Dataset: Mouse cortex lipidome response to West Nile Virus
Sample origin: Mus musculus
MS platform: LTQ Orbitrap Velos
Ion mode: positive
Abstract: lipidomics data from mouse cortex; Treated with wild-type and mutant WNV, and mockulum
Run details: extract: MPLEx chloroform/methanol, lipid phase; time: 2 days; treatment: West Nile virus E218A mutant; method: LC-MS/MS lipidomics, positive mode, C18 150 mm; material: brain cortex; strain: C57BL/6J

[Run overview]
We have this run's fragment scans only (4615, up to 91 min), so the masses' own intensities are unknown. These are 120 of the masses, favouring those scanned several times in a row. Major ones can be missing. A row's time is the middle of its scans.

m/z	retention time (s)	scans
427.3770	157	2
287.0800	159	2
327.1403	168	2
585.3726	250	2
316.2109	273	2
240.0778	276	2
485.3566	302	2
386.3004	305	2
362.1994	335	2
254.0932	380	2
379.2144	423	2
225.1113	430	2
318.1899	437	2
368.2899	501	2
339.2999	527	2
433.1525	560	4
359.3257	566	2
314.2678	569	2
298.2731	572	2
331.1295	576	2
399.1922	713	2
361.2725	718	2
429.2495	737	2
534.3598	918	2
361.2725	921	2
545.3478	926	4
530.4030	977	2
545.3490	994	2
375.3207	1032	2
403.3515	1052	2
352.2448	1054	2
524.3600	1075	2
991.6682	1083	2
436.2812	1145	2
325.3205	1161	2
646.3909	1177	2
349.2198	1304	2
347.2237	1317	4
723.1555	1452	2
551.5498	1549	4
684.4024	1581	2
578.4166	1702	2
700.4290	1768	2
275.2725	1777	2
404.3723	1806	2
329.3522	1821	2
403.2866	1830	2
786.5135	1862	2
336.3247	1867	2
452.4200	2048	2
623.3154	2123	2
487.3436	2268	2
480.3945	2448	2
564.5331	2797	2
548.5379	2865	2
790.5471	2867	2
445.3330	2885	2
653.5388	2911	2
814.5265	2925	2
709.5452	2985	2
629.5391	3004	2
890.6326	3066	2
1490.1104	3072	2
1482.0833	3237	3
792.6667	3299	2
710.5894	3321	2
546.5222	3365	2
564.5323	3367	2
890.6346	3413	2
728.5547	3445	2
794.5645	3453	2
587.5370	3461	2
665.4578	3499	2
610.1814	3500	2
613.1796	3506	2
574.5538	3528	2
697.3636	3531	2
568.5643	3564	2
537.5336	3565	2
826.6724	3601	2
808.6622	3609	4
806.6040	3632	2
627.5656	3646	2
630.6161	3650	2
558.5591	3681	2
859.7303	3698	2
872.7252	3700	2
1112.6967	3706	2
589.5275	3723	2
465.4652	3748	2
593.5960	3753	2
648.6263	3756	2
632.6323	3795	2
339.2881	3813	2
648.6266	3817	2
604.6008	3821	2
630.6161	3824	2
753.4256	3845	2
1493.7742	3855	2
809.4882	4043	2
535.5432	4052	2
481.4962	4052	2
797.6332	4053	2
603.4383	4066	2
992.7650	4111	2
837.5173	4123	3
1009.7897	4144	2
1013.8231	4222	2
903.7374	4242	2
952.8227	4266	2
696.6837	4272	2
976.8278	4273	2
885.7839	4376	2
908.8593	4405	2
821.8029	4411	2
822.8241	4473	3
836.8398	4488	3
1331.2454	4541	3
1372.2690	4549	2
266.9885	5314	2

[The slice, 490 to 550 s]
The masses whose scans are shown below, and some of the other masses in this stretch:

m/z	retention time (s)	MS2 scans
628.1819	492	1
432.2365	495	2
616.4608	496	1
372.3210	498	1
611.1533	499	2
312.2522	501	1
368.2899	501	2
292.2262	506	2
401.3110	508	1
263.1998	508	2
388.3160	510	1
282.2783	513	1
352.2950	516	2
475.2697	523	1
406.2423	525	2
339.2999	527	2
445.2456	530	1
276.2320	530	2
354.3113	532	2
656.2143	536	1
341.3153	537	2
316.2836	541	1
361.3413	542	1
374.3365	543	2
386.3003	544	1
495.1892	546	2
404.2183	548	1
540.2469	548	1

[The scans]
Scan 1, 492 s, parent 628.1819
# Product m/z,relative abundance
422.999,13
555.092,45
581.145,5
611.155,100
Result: Neutral losses: NH3 to 611.155. Tentative formulas, best first: C25H35NNaO16+ 0.43; C34H30NO11+ 0.13. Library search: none.

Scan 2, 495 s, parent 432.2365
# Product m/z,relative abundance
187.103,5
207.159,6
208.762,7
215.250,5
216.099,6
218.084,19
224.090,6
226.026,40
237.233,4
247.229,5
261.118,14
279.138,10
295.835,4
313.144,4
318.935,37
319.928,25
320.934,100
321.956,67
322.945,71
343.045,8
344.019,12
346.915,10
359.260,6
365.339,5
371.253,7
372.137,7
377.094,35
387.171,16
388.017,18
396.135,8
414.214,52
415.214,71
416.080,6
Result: Tentative composition C24H34NO6+. This scan alone may not settle the call. Some main peaks are unassigned, so the spectrum may be mixed.

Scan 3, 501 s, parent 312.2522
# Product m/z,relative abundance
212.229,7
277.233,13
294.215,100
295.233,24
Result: Composition C18H34NO3+; not identified further. This scan alone may not settle the call. Some main peaks are unassigned, so the spectrum may be mixed.

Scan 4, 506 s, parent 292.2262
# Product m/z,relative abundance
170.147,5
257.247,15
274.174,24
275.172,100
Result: Composition C18H30NO2+; not identified further. This scan alone may not settle the call. Some main peaks are unassigned, so the spectrum may be mixed.

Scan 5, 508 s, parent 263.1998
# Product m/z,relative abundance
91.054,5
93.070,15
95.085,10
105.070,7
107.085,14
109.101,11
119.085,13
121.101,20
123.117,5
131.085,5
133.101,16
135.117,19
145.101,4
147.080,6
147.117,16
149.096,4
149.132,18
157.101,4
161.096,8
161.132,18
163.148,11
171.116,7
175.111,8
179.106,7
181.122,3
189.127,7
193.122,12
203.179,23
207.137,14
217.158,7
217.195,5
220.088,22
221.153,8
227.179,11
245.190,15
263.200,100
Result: Composition C17H27O2+; not identified further.
Peak assignments:
  91.054 C7H7+
  93.070 C7H9+
  95.085 C7H11+
  105.070 C8H9+
  107.085 C8H11+
  109.101 C8H13+
  119.085 C9H11+
  121.101 C9H13+
  123.117 C9H15+
  131.085 C10H11+
  133.101 C10H13+
  135.117 C10H15+
  145.101 C11H13+
  147.080 C10H11O+
  147.117 C11H15+
  149.096 C10H13O+
  149.132 C11H17+
  161.096 C11H13O+
  161.132 C12H17+
  163.148 C12H19+
  175.111 C12H15O+ (loss of C5H12O)
  179.106 C11H15O2+ (loss of C6H12)
  181.122 C11H17O2+ (loss of C6H10)
  189.127 C13H17O+ (loss of C4H10O)
  193.122 C12H17O2+ (loss of C5H10)
  203.179 C15H23+ (loss of C2H4O2)
  207.137 C13H19O2+ (loss of C4H8)
  217.158 C15H21O+ (loss of C2H6O)
  217.195 C16H25+ (loss of CH2O2)
  221.153 C14H21O2+ (loss of C3H6)
  227.179 C17H23+ (loss of 2 H2O)
  245.190 C17H25O+ (loss of H2O)
  263.200 C17H27O2+ (precursor)

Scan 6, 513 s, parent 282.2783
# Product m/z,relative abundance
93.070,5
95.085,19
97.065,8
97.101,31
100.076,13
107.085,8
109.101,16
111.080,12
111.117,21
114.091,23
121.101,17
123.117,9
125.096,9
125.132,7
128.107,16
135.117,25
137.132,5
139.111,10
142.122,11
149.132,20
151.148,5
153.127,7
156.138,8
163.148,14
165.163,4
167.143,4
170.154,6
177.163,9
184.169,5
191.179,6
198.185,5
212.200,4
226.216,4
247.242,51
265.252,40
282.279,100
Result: Tentatively the lipid FA 18:1 amide (C18H35NO, [M+H]+).
Peak assignments:
  93.070 C7H9+
  95.085 C7H11+
  97.065 C6H9O+
  97.101 C7H13+
  100.076 C5H10NO+
  107.085 C8H11+
  109.101 C8H13+
  111.080 C7H11O+
  111.117 C8H15+
  114.091 C6H12NO+
  121.101 C9H13+
  123.117 C9H15+
  125.096 C8H13O+
  125.132 C9H17+
  128.107 C7H14NO+
  135.117 C10H15+
  137.132 C10H17+
  139.111 C9H15O+
  142.122 C8H16NO+
  149.132 C11H17+
  151.148 C11H19+
  153.127 C10H17O+
  156.138 C9H18NO+
  165.163 C12H21+
  167.143 C11H19O+
  170.154 C10H20NO+
  184.169 C11H22NO+ (loss of C7H14)
  198.185 C12H24NO+ (loss of C6H12)
  212.200 C13H26NO+ (loss of C5H10)
  226.216 C14H28NO+ (loss of C4H8)
  247.242 C18H31+ (loss of H2O + NH3)
  265.252 C18H33O+ (loss of NH3)
  282.279 C18H36NO+ (precursor)

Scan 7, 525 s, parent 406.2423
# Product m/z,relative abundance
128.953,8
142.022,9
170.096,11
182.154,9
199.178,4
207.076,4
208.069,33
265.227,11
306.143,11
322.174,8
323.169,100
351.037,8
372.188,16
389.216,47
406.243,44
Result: Neutral losses: NH3 to 389.216. By mass alone: 170.096 C12H12N+. No confident formula. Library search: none.

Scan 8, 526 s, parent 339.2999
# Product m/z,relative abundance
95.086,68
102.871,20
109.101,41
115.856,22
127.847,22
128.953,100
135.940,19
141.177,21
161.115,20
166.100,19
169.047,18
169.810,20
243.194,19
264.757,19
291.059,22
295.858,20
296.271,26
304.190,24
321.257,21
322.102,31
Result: Tentative composition C20H39N2O2+. This scan alone may not settle the call.

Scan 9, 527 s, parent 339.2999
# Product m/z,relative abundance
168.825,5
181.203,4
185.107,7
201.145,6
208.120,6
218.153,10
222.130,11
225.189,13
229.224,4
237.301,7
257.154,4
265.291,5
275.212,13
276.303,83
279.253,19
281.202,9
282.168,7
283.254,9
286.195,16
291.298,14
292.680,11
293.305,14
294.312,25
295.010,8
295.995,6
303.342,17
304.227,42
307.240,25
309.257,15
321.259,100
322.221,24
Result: Tentative composition C20H39N2O2+. This scan alone may not settle the call. Some main peaks are unassigned, so the spectrum may be mixed.

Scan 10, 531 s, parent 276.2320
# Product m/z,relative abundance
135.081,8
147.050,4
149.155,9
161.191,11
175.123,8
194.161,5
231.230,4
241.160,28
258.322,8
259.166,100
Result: Composition C18H30NO+; not identified further. This scan alone may not settle the call. Some main peaks are unassigned, so the spectrum may be mixed.

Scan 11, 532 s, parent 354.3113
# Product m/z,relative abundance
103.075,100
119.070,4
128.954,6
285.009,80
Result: Reads as siloxane background ion. This scan alone may not settle the call.

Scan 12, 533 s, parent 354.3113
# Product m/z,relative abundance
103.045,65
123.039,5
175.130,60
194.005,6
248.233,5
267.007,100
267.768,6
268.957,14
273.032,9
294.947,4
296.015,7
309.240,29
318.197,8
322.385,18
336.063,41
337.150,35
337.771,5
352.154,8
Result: Reads as siloxane background ion. This scan alone may not settle the call.

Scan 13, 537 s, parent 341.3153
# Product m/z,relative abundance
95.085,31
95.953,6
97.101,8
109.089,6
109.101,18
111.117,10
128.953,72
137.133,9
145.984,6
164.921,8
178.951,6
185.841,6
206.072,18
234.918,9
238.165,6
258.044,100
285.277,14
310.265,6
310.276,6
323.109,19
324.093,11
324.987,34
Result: By mass alone: 137.133 C10H17+, 111.117 C8H15+, 109.101 C8H13+, 97.101 C7H13+, 95.085 C7H11+. No confident formula. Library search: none.

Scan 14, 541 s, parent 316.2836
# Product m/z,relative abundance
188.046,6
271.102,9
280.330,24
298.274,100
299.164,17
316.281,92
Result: Neutral losses: H2O to 298.274. Tentative formulas, best first: C18H38NO3+ 0.66. The first would be C18H37NO3 as [M+H]+. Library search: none.

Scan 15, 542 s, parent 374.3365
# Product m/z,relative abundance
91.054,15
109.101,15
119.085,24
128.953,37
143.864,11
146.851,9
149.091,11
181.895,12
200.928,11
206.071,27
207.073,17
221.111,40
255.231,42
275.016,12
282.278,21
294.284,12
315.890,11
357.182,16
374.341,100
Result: By mass alone: 149.091 C5H13N2O3+, 119.085 C9H11+, 109.101 C8H13+, 91.054 C7H7+. Possible markers: 91.054 (benzyl or tropylium). No confident formula. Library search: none.

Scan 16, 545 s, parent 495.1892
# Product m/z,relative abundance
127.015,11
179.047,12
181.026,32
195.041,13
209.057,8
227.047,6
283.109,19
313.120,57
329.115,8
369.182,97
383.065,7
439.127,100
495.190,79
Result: Neutral losses: C4H8 to 439.127. Tentative formulas, best first: C21H37O9P2+ 0.78. The first would be C21H36O9P2 as [M+H]+. Assuming C21H37O9P2+: assigned product ions: 439.127 C17H29O9P2+, 383.065 C13H21O9P2+, 369.182 C19H30O5P+, 329.115 C15H22O6P+, 313.120 C15H22O5P+, 283.109 C14H20O4P+, 227.047 C10H12O4P+, 209.057 C7H14O5P+, 195.041 C6H12O5P+, 181.026 C5H10O5P+, 179.047 C6H12O4P+, 127.015 C2H8O4P+. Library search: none.

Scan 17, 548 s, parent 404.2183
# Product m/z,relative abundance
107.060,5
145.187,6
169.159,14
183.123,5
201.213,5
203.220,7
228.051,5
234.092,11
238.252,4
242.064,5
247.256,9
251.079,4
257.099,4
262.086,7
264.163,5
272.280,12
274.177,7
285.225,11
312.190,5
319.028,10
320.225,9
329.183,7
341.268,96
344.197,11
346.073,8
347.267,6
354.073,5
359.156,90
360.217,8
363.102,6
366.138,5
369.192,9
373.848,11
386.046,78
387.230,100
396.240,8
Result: Neutral losses: C2H4O2 to 344.197. By mass alone: 169.159 C11H21O+, 107.060 C6H7N2+. No confident formula. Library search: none.

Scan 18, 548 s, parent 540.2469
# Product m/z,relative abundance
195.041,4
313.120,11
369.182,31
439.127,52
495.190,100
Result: Neutral losses: C2H7N to 495.190. Tentative formulas, best first: C23H44NO9P2+ 0.40. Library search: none.

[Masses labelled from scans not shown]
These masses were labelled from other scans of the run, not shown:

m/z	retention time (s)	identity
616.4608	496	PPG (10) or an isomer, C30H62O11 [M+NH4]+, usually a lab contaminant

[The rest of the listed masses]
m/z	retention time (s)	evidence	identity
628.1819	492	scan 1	no label
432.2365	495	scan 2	tentatively C24H34NO6+ (the spectrum may be mixed)
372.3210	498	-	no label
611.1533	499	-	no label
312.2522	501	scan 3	probably C18H34NO3+ (the spectrum may be mixed)
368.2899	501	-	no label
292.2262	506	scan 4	probably C18H30NO2+ (the spectrum may be mixed)
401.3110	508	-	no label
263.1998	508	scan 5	C17H27O2+
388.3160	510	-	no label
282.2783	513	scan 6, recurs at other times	tentatively FA 18:1 amide, C18H35NO [M+H]+, usually a lab contaminant (perhaps background, or a peak's tail)
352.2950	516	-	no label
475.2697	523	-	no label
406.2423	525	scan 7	no label
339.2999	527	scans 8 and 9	tentatively C20H39N2O2+
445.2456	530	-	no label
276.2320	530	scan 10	probably C18H30NO+ (the spectrum may be mixed)
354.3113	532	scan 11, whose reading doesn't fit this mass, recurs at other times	no label (perhaps background, or a peak's tail)
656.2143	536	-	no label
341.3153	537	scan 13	no label
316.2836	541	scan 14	no label
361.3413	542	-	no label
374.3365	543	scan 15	no label
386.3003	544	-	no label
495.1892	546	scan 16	no label
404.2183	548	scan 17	no label
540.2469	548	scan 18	no label